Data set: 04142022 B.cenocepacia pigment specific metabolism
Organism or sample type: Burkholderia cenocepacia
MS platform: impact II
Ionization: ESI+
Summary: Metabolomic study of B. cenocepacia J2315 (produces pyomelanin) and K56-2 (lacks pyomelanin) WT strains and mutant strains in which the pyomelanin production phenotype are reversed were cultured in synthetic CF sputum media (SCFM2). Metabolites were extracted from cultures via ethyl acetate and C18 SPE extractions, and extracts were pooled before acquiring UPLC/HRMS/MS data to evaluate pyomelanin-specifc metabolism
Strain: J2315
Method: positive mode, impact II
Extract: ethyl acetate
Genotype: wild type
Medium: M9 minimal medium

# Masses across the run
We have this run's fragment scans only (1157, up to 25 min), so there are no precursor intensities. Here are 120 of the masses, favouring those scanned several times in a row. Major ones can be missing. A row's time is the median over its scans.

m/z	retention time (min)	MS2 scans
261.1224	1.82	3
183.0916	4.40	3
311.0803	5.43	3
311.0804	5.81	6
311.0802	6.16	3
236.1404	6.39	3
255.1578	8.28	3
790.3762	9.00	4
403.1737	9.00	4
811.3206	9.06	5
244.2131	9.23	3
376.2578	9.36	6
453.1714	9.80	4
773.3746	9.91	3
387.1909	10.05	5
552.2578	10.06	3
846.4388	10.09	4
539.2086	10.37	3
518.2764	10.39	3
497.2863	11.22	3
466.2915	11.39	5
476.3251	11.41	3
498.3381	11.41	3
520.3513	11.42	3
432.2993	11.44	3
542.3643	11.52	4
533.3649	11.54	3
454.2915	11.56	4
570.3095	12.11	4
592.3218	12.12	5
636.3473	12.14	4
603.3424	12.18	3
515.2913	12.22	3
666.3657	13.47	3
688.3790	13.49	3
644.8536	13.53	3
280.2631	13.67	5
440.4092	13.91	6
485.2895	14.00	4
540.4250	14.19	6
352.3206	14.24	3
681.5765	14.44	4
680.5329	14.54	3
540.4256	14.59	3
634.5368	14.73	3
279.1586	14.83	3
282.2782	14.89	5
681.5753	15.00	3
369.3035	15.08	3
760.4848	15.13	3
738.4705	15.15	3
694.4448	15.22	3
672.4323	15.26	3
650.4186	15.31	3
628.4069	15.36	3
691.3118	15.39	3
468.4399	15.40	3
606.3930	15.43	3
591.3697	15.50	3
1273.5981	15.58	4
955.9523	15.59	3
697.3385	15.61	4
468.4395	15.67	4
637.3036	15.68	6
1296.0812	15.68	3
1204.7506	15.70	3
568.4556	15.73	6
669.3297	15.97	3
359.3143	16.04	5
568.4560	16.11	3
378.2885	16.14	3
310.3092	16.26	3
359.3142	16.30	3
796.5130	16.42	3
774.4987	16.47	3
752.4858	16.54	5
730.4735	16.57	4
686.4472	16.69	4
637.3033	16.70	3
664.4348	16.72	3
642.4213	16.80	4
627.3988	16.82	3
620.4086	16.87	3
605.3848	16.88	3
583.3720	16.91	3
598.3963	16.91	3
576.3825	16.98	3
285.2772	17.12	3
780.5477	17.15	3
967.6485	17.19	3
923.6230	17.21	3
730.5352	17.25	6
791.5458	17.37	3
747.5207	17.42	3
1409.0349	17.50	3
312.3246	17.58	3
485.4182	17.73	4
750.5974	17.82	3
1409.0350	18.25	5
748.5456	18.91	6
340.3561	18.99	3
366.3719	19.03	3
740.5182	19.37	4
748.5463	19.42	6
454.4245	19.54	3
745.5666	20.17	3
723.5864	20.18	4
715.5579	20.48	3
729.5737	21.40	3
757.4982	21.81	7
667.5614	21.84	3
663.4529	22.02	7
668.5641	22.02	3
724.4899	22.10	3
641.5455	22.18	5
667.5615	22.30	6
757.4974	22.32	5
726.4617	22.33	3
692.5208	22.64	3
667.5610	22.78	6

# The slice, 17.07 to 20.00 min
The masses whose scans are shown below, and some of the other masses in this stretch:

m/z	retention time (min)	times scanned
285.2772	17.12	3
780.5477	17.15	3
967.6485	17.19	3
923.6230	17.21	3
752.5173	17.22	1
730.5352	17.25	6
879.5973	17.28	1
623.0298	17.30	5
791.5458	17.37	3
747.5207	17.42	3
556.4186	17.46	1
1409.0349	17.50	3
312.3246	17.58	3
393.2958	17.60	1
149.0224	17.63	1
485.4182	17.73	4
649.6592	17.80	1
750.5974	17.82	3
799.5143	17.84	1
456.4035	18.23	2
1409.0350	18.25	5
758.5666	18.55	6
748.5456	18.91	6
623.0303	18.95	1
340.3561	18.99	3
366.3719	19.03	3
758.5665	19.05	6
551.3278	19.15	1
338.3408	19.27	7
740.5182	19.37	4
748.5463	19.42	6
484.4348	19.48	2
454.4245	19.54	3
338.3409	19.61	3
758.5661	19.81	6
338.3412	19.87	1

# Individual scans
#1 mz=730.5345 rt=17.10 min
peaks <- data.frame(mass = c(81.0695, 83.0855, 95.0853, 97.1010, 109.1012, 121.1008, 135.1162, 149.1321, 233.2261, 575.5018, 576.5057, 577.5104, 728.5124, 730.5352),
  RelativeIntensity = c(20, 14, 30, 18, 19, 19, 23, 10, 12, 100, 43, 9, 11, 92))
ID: Ion formula probably C40H77NO8P+.
Peak assignments:
  730.5352 C40H77NO8P+ precursor
  575.5018 C37H67O4+ (loss of C3H10NO4P)
  233.2261 C17H29+
  149.1321 C11H17+
  135.1162 C10H15+
  121.1008 C9H13+
  109.1012 C8H13+
  97.1010 C7H13+
  95.0853 C7H11+
  83.0855 C6H11+
  81.0695 C6H9+

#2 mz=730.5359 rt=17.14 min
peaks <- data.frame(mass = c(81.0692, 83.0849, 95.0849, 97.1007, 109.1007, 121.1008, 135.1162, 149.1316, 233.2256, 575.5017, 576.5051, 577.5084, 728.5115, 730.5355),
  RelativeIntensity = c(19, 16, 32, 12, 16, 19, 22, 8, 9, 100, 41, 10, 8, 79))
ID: Ion formula probably C40H77NO8P+. Confidence 0.86. Likely class: Glycerophospholipids.
Peak assignments:
  730.5355 C40H77NO8P+ precursor
  575.5017 C37H67O4+ (loss of C3H10NO4P)
  233.2256 C17H29+
  149.1316 C11H17+
  135.1162 C10H15+
  121.1008 C9H13+
  109.1007 C8H13+
  97.1007 C7H13+
  95.0849 C7H11+
  83.0849 C6H11+
  81.0692 C6H9+

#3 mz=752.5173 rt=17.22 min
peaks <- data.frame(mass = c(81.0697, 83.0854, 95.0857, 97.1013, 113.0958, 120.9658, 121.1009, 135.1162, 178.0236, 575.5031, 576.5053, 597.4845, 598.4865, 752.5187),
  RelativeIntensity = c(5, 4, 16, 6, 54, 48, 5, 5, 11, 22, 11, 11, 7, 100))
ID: Likely formula C40H76NO8P ([M+Na]+, ion C40H76NNaO8P+). Confidence 0.91. Likely class: Glycerophospholipids.
Chance of each structure for C40H76NO8P [M+Na]+:
  CCCCCCCC=CCCCCCCCC(=O)OCC(COP(=O)(O)OCCNC)OC(=O)CCCCCCCC=CCCCCCCC (in silico) (12%)
  PE-NMe(18:1(9Z)/16:1(9Z)), CCCCCCC=CCCCCCCCC(=O)OC(COC(=O)CCCCCCCC=CCCCCCCCC)COP(=O)(O)OCCNC (9%)
  PE-NMe(16:1(9Z)/18:1(11Z)), CCCCCCC=CCCCCCCCCCC(=O)OC(COC(=O)CCCCCCCC=CCCCCCC)COP(=O)(O)OCCNC (7%)
  other (72%)
Peak assignments:
  752.5187 C40H76NNaO8P+ precursor
  178.0236 C3H10NNaO4P+
  135.1162 C10H15+
  121.1009 C9H13+
  113.0958 C7H13O+
  97.1013 C7H13+
  95.0857 C7H11+
  83.0854 C6H11+
  81.0697 C6H9+

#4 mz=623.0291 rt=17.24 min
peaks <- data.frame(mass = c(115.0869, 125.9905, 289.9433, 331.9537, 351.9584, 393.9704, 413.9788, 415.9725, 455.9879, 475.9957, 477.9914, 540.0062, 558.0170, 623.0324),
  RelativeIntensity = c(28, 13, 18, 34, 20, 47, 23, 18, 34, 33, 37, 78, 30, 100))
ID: By mass alone: 115.0869 C5H11N2O+.

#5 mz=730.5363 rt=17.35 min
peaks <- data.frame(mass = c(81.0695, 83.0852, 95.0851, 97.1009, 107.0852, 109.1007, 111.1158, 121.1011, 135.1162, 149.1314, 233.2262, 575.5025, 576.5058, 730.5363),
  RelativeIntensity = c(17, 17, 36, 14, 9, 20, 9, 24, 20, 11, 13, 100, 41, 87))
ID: Appears at about the same time as scan 3, and the two masses fit one molecule, C40H76NO8P, as [M+Na]+ there and [M+H]+ here. That would make the ion C40H77NO8P+.
Peak assignments:
  730.5363 C40H77NO8P+ precursor
  575.5025 C37H67O4+ (loss of C3H10NO4P)
  233.2262 C17H29+
  149.1314 C11H17+
  135.1162 C10H15+
  121.1011 C9H13+
  111.1158 C8H15+
  109.1007 C8H13+
  107.0852 C8H11+
  97.1009 C7H13+
  95.0851 C7H11+
  83.0852 C6H11+
  81.0695 C6H9+

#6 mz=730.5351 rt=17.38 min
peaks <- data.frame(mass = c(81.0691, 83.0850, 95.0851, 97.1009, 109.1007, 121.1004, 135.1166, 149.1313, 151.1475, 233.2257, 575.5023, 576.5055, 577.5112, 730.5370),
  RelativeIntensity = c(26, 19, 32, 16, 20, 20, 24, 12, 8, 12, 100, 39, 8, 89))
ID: Elutes with scan 3, and together they fit one molecule, C40H76NO8P, as [M+Na]+ there and [M+H]+ here. So this ion is probably C40H77NO8P+.
Peak assignments:
  730.5370 C40H77NO8P+ precursor
  575.5023 C37H67O4+ (loss of C3H10NO4P)
  233.2257 C17H29+
  151.1475 C11H19+
  149.1313 C11H17+
  135.1166 C10H15+
  121.1004 C9H13+
  109.1007 C8H13+
  97.1009 C7H13+
  95.0851 C7H11+
  83.0850 C6H11+
  81.0691 C6H9+

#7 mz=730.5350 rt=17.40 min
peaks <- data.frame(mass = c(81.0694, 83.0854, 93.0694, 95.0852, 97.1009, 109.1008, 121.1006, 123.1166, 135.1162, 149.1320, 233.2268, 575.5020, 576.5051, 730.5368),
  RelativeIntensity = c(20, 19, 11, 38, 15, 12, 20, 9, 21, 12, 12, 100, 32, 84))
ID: Comes out with scan 3, and together they fit one molecule, C40H76NO8P, as [M+Na]+ there and [M+H]+ here. The ion is then C40H77NO8P+.
Peak assignments:
  730.5368 C40H77NO8P+ precursor
  575.5020 C37H67O4+ (loss of C3H10NO4P)
  233.2268 C17H29+
  149.1320 C11H17+
  135.1162 C10H15+
  123.1166 C9H15+
  121.1006 C9H13+
  109.1008 C8H13+
  97.1009 C7H13+
  95.0852 C7H11+
  93.0694 C7H9+
  83.0854 C6H11+
  81.0694 C6H9+

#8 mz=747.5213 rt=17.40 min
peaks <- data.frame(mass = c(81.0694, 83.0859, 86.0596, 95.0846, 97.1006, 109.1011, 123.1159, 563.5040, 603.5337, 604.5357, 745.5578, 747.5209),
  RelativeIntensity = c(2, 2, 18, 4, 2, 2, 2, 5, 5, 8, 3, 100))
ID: By mass alone: 109.1011 C8H13+, 97.1006 C7H13+, 86.0596 C4H8NO+, 83.0859 C6H11+.

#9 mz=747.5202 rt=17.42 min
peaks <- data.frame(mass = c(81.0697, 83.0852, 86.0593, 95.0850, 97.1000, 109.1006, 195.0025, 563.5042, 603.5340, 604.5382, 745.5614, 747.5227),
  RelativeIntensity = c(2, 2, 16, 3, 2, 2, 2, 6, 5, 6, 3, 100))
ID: By mass alone: 97.1000 C7H13+, 86.0593 C4H8NO+, 83.0852 C6H11+, 81.0697 C6H9+.

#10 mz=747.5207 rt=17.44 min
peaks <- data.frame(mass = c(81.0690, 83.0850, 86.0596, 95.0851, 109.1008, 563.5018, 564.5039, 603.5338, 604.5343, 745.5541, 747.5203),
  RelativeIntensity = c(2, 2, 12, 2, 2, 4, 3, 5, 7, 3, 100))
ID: By mass alone: 109.1008 C8H13+, 95.0851 C7H11+, 86.0596 C4H8NO+, 83.0850 C6H11+.

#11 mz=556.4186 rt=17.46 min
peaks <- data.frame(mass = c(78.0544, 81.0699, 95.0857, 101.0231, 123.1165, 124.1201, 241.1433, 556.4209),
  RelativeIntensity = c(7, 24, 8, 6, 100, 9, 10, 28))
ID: By mass alone: 123.1165 C9H15+, 101.0231 C4H5O3+, 95.0857 C7H11+, 81.0699 C6H9+, 78.0544 C2H8NO2+. Ranked ion formulas (unconfirmed): C31H58NO7+ 0.45.

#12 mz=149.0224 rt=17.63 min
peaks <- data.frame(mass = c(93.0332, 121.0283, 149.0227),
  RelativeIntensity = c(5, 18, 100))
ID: Ion formula probably C8H5O3+. Confidence 0.81.
Peak assignments:
  149.0227 C8H5O3+ precursor
  121.0283 C7H5O2+ (loss of CO)
  93.0332 C6H5O+ (loss of C2O2)

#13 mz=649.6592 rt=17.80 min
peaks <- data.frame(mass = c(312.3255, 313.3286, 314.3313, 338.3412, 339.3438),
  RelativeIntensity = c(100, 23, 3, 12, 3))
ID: Ion formula probably C42H85N2O2+. Confidence 0.71. Likely class: Fatty Acyls.
Peak assignments:
  338.3412 C22H44NO+
  312.3255 C20H42NO+

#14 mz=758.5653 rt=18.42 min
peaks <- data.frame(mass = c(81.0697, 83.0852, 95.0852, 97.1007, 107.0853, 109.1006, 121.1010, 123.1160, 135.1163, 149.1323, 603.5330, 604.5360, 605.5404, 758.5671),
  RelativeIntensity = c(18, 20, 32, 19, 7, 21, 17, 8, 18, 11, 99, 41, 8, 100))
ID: Composition C42H81NO8P+; not identified further. Confidence 0.99. Likely class: Glycerophospholipids.
Peak assignments:
  758.5671 C42H81NO8P+ precursor
  603.5330 C39H71O4+ (loss of C3H10NO4P)
  149.1323 C11H17+
  135.1163 C10H15+
  123.1160 C9H15+
  121.1010 C9H13+
  109.1006 C8H13+
  107.0853 C8H11+
  97.1007 C7H13+
  95.0852 C7H11+
  83.0852 C6H11+
  81.0697 C6H9+

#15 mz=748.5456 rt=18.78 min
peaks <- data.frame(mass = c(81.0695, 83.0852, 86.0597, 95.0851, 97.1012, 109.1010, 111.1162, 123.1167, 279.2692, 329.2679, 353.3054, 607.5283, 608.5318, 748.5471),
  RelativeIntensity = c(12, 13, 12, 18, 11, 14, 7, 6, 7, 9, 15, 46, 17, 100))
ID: Likely formula C40H78NO9P ([M+H]+, ion C40H79NO9P+). Confidence 0.93. Likely class: Glycerophospholipids.
Peak assignments:
  748.5471 C40H79NO9P+ precursor
  607.5283 C38H71O5+ (loss of C2H8NO4P)
  353.3054 C22H41O3+
  329.2679 C19H37O4+
  279.2692 C19H35O+
  123.1167 C9H15+
  111.1162 C8H15+
  109.1010 C8H13+
  97.1012 C7H13+
  95.0851 C7H11+
  86.0597 C4H8NO+
  83.0852 C6H11+
  81.0695 C6H9+

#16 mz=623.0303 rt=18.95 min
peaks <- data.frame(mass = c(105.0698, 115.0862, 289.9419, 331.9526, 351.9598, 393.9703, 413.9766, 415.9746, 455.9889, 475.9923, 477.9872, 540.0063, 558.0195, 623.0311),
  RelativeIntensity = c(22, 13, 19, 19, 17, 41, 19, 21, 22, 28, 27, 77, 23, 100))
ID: By mass alone: 115.0862 C5H11N2O+, 105.0698 C8H9+.

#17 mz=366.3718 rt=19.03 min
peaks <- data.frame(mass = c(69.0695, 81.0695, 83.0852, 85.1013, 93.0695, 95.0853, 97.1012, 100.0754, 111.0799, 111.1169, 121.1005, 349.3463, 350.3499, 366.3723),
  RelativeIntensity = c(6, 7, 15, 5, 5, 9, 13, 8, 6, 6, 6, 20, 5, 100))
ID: Likely formula C24H47NO ([M+H]+, ion C24H48NO+). Confidence 0.93. Likely class: Fatty Acyls.
Peak assignments:
  366.3723 C24H48NO+ precursor
  349.3463 C24H45O+ (loss of NH3)
  121.1005 C9H13+
  111.1169 C8H15+
  111.0799 C7H11O+
  100.0754 C5H10NO+
  97.1012 C7H13+
  95.0853 C7H11+
  93.0695 C7H9+
  85.1013 C6H13+
  83.0852 C6H11+
  81.0695 C6H9+
  69.0695 C5H9+

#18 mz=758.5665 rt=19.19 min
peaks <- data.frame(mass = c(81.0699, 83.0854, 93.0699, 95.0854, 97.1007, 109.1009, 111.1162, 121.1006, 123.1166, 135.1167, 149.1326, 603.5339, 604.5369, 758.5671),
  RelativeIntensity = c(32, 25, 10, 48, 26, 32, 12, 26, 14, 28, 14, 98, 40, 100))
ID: Ion formula probably C42H81NO8P+.
Peak assignments:
  758.5671 C42H81NO8P+ precursor
  603.5339 C39H71O4+ (loss of C3H10NO4P)
  149.1326 C11H17+
  135.1167 C10H15+
  123.1166 C9H15+
  121.1006 C9H13+
  111.1162 C8H15+
  109.1009 C8H13+
  97.1007 C7H13+
  95.0854 C7H11+
  93.0699 C7H9+
  83.0854 C6H11+
  81.0699 C6H9+

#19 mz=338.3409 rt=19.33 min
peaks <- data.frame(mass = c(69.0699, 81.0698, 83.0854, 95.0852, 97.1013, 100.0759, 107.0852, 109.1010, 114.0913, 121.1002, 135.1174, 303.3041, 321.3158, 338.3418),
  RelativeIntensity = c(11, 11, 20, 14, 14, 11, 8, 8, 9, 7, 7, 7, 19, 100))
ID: Likely formula C22H43NO ([M+H]+, ion C22H44NO+). Confidence 0.94. Likely class: Fatty Acyls.
Peak assignments:
  338.3418 C22H44NO+ precursor
  321.3158 C22H41O+ (loss of NH3)
  303.3041 C22H39+ (loss of H2O + NH3)
  135.1174 C10H15+
  121.1002 C9H13+
  114.0913 C6H12NO+
  109.1010 C8H13+
  107.0852 C8H11+
  100.0759 C5H10NO+
  97.1013 C7H13+
  95.0852 C7H11+
  83.0854 C6H11+
  81.0698 C6H9+
  69.0699 C5H9+

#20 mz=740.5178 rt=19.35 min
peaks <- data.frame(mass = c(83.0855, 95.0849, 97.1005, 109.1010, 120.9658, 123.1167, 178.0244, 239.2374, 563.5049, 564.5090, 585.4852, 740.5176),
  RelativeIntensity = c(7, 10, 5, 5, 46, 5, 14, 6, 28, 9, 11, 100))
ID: Composition C39H76NNaO8P+; not identified further. Confidence 0.98. Likely class: Glycerophospholipids.
Peak assignments:
  740.5176 C39H76NNaO8P+ precursor
  563.5049 C36H67O4+ (loss of C3H9NNaO4P)
  239.2374 C16H31O+
  178.0244 C3H10NNaO4P+
  123.1167 C9H15+
  109.1010 C8H13+
  97.1005 C7H13+
  95.0849 C7H11+
  83.0855 C6H11+

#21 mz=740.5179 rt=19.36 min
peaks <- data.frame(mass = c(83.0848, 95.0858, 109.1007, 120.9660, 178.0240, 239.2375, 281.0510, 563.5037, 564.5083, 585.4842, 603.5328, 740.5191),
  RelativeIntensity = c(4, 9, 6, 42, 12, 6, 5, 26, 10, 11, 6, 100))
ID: Composition C39H76NNaO8P+; not identified further. Confidence 0.98.
Peak assignments:
  740.5191 C39H76NNaO8P+ precursor
  603.5328 C37H72NaO4+ (loss of C2H4NO4P)
  239.2375 C16H31O+
  178.0240 C3H10NNaO4P+
  109.1007 C8H13+
  95.0858 C7H11+
  83.0848 C6H11+

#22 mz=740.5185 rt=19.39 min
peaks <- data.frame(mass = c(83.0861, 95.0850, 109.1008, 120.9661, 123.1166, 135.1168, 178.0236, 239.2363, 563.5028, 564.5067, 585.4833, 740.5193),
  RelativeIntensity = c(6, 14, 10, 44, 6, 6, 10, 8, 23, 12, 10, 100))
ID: Composition C39H76NNaO8P+; not identified further. Confidence 0.98. Likely class: Glycerophospholipids.
Peak assignments:
  740.5193 C39H76NNaO8P+ precursor
  239.2363 C16H31O+
  178.0236 C3H10NNaO4P+
  135.1168 C10H15+
  123.1166 C9H15+
  109.1008 C8H13+
  95.0850 C7H11+
  83.0861 C6H11+

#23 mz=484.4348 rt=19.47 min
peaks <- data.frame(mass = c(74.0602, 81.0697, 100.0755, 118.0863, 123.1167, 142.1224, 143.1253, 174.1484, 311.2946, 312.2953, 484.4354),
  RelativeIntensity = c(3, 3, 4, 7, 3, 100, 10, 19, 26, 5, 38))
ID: Ion formula probably C29H58NO4+. Confidence 0.82. Likely class: Fatty Acyls.
Peak assignments:
  484.4354 C29H58NO4+ precursor
  311.2946 C20H39O2+ (loss of C9H19NO2)
  174.1484 C9H20NO2+
  142.1224 C8H16NO+
  118.0863 C5H12NO2+

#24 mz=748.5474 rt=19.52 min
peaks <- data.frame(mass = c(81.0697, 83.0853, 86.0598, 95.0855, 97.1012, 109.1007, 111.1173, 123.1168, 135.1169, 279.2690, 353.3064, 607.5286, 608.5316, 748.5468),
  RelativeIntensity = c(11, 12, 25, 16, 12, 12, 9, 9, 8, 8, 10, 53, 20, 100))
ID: Ion formula probably C40H79NO9P+. Confidence 0.59.
Peak assignments:
  748.5468 C40H79NO9P+ precursor
  607.5286 C38H71O5+ (loss of C2H8NO4P)
  353.3064 C22H41O3+
  279.2690 C19H35O+
  135.1169 C10H15+
  123.1168 C9H15+
  111.1173 C8H15+
  109.1007 C8H13+
  97.1012 C7H13+
  95.0855 C7H11+
  83.0853 C6H11+
  81.0697 C6H9+

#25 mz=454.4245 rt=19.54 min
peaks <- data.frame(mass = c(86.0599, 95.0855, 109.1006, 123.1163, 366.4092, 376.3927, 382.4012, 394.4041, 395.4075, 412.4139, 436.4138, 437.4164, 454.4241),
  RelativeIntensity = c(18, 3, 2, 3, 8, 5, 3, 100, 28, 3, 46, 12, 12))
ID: Likely formula C28H55NO3 ([M+H]+, ion C28H56NO3+). Confidence 0.89.
Chance of each structure for C28H55NO3 [M+H]+:
  CCCCCCCCCCCCCCCCCCCCCCCC(=O)C(CO)NC(C)=O (in silico) (12%)
  other (88%)
Peak assignments:
  454.4241 C28H56NO3+ precursor
  436.4138 C28H54NO2+ (loss of H2O)
  394.4041 C26H52NO+ (loss of C2H4O2)
  376.3927 C26H50N+ (loss of C2H6O3)
  366.4092 C25H52N+ (loss of C3H4O3)
  86.0599 C4H8NO+

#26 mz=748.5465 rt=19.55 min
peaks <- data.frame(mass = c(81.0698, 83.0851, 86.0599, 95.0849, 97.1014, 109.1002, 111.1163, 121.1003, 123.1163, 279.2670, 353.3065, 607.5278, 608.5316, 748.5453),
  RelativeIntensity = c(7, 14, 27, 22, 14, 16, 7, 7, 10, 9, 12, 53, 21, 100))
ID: Ion formula probably C40H79NO9P+. Confidence 0.59.
Peak assignments:
  748.5453 C40H79NO9P+ precursor
  607.5278 C38H71O5+ (loss of C2H8NO4P)
  279.2670 C19H35O+
  123.1163 C9H15+
  121.1003 C9H13+
  111.1163 C8H15+
  109.1002 C8H13+
  97.1014 C7H13+
  95.0849 C7H11+
  83.0851 C6H11+
  81.0698 C6H9+

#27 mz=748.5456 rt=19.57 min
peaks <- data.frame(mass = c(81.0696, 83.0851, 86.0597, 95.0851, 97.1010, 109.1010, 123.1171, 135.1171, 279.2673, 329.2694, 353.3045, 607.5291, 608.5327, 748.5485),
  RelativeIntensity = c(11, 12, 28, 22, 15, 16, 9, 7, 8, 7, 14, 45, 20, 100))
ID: Ion formula probably C40H79NO9P+. Confidence 0.59.
Peak assignments:
  748.5485 C40H79NO9P+ precursor
  607.5291 C38H71O5+ (loss of C2H8NO4P)
  353.3045 C22H41O3+
  329.2694 C19H37O4+
  279.2673 C19H35O+
  135.1171 C10H15+
  123.1171 C9H15+
  109.1010 C8H13+
  97.1010 C7H13+
  95.0851 C7H11+
  83.0851 C6H11+
  81.0696 C6H9+

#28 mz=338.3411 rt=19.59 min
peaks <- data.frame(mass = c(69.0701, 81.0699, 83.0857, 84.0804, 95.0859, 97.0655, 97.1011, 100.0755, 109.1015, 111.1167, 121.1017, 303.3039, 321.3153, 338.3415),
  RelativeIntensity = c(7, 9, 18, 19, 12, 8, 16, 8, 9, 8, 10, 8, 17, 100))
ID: Likely formula C22H43NO ([M+H]+, ion C22H44NO+). Confidence 0.76. Likely class: Fatty Acyls.
Peak assignments:
  338.3415 C22H44NO+ precursor
  321.3153 C22H41O+ (loss of NH3)
  303.3039 C22H39+ (loss of H2O + NH3)
  121.1017 C9H13+
  111.1167 C8H15+
  109.1015 C8H13+
  100.0755 C5H10NO+
  97.1011 C7H13+
  97.0655 C6H9O+
  95.0859 C7H11+
  84.0804 C5H10N+
  83.0857 C6H11+
  81.0699 C6H9+
  69.0701 C5H9+

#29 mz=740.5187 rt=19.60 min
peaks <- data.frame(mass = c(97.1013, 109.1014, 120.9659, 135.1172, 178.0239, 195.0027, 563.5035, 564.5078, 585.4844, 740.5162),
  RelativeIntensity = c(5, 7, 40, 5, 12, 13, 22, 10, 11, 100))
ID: Composition C39H76NNaO8P+; not identified further. Confidence 0.98. Likely class: Glycerophospholipids.
Peak assignments:
  740.5162 C39H76NNaO8P+ precursor
  195.0027 C3H9NaO6P+
  178.0239 C3H10NNaO4P+
  135.1172 C10H15+
  109.1014 C8H13+
  97.1013 C7H13+

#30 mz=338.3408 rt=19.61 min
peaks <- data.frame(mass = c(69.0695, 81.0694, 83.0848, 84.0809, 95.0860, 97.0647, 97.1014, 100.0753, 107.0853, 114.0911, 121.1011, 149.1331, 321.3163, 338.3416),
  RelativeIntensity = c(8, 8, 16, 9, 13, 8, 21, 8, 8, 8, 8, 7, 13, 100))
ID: Likely formula C22H43NO ([M+H]+, ion C22H44NO+). Confidence 0.93. Likely class: Fatty Acyls.
Peak assignments:
  338.3416 C22H44NO+ precursor
  321.3163 C22H41O+ (loss of NH3)
  149.1331 C11H17+
  121.1011 C9H13+
  114.0911 C6H12NO+
  107.0853 C8H11+
  100.0753 C5H10NO+
  97.1014 C7H13+
  97.0647 C6H9O+
  95.0860 C7H11+
  84.0809 C5H10N+
  83.0848 C6H11+
  81.0694 C6H9+
  69.0695 C5H9+

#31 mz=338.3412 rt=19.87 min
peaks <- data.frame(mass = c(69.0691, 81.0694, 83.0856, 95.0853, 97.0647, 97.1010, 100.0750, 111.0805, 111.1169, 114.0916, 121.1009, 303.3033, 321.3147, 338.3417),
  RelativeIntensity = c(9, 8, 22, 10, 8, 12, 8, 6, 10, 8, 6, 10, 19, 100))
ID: Likely formula C22H43NO ([M+H]+, ion C22H44NO+). Confidence 0.93.
Peak assignments:
  338.3417 C22H44NO+ precursor
  321.3147 C22H41O+ (loss of NH3)
  303.3033 C22H39+ (loss of H2O + NH3)
  121.1009 C9H13+
  114.0916 C6H12NO+
  111.1169 C8H15+
  111.0805 C7H11O+
  100.0750 C5H10NO+
  97.1010 C7H13+
  97.0647 C6H9O+
  95.0853 C7H11+
  83.0856 C6H11+
  81.0694 C6H9+
  69.0691 C5H9+

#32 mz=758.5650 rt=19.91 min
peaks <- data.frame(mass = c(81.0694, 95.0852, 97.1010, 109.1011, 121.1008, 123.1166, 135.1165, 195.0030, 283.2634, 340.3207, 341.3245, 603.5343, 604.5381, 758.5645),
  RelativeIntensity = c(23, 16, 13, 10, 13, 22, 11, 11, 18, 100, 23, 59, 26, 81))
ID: [M+H]+ of C42H80NO8P; probably CCCCCCCCC=CCCCCCCCC(=O)OCC(COP(=O)(O)OCCNC)OC(=O)CCCCCCCC=CCCCCCCCC or a near isomer. Confidence 0.84. Likely class: Glycerophospholipids.
Peak assignments:
  758.5645 C42H81NO8P+ precursor
  603.5343 C39H71O4+ (loss of C3H10NO4P)
  340.3207 C21H42NO2+
  283.2634 C18H35O2+
  135.1165 C10H15+
  123.1166 C9H15+
  121.1008 C9H13+
  109.1011 C8H13+
  97.1010 C7H13+
  95.0852 C7H11+
  81.0694 C6H9+

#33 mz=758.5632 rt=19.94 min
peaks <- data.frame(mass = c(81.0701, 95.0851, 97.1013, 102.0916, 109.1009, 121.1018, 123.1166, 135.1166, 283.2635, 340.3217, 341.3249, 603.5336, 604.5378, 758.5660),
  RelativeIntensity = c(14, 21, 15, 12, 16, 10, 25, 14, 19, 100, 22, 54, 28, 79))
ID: [M+H]+ of C42H80NO8P; probably CCCCCCCCC=CCCCCCCCC(=O)OCC(COP(=O)(O)OCCNC)OC(=O)CCCCCCCC=CCCCCCCCC or a near isomer. Confidence 0.84. Likely class: Glycerophospholipids.
Peak assignments:
  758.5660 C42H81NO8P+ precursor
  604.5378 C35H75NO4P+ (loss of C7H6O4)
  603.5336 C39H71O4+ (loss of C3H10NO4P)
  340.3217 C21H42NO2+
  283.2635 C18H35O2+
  135.1166 C10H15+
  123.1166 C9H15+
  121.1018 C9H13+
  109.1009 C8H13+
  102.0916 C5H12NO+
  97.1013 C7H13+
  95.0851 C7H11+
  81.0701 C6H9+

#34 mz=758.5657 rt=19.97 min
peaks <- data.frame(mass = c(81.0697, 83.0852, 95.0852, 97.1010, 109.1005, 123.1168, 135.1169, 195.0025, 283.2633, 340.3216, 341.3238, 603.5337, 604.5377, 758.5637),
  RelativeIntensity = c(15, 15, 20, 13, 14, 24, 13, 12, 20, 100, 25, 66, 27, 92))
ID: [M+H]+ of C42H80NO8P; probably CCCCCCCCC=CCCCCCCCC(=O)OCC(COP(=O)(O)OCCNC)OC(=O)CCCCCCCC=CCCCCCCCC or a near isomer. Confidence 0.84. Likely class: Glycerophospholipids.
Peak assignments:
  758.5637 C42H81NO8P+ precursor
  603.5337 C39H71O4+ (loss of C3H10NO4P)
  340.3216 C21H42NO2+
  283.2633 C18H35O2+
  135.1169 C10H15+
  123.1168 C9H15+
  109.1005 C8H13+
  97.1010 C7H13+
  95.0852 C7H11+
  83.0852 C6H11+
  81.0697 C6H9+

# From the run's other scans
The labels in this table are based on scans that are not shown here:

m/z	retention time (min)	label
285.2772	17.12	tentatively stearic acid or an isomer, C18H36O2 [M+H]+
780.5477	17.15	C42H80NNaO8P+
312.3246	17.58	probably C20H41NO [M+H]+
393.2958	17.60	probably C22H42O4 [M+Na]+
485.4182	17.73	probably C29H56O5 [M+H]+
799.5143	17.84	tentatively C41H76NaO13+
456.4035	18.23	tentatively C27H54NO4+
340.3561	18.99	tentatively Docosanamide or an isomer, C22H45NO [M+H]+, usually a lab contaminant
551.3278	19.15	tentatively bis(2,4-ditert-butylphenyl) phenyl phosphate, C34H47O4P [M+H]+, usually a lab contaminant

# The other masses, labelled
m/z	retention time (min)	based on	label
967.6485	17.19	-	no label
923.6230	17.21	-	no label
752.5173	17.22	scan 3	probably C40H76NO8P [M+Na]+
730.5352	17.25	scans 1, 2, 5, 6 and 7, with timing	probably [M+H]+ of the molecule that gives 752.5173 (C40H76NO8P)
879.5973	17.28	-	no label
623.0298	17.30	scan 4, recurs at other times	no label (perhaps background, or a peak's tail)
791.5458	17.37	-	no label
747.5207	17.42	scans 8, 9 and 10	no label
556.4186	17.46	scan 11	no label
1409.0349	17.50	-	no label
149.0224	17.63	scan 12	tentatively C8H5O3+
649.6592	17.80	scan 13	tentatively C42H85N2O2+
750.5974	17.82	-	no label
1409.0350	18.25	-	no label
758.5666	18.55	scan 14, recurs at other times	C42H81NO8P+ (perhaps background, or a peak's tail)
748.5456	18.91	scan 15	probably C40H78NO9P [M+H]+
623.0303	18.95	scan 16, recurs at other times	no label (perhaps background, or a peak's tail)
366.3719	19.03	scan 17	probably C24H47NO [M+H]+
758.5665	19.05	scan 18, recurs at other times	tentatively C42H81NO8P+ (perhaps background, or a peak's tail)
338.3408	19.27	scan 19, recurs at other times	probably C22H43NO [M+H]+ (perhaps background, or a peak's tail)
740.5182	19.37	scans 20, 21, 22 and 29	C39H76NNaO8P+
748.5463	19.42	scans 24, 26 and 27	tentatively C40H79NO9P+
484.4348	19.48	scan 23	tentatively C29H58NO4+
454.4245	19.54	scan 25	probably C28H55NO3 [M+H]+
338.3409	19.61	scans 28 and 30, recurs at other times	probably C22H43NO [M+H]+ (perhaps background, or a peak's tail)
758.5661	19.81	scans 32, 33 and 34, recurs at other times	likely CCCCCCCCC=CCCCCCCCC(=O)OCC(COP(=O)(O)OCCNC)OC(=O)CCCCCCCC=CCCCCCCCC or an isomer, C42H80NO8P [M+H]+ (perhaps background, or a peak's tail)
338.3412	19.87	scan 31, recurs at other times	probably C22H43NO [M+H]+ (perhaps background, or a peak's tail)

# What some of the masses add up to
- At 17.22 min, 2 masses probably come from one molecule, C40H76NO8P: 752.5173 [M+Na]+ and 730.5352 [M+H]+.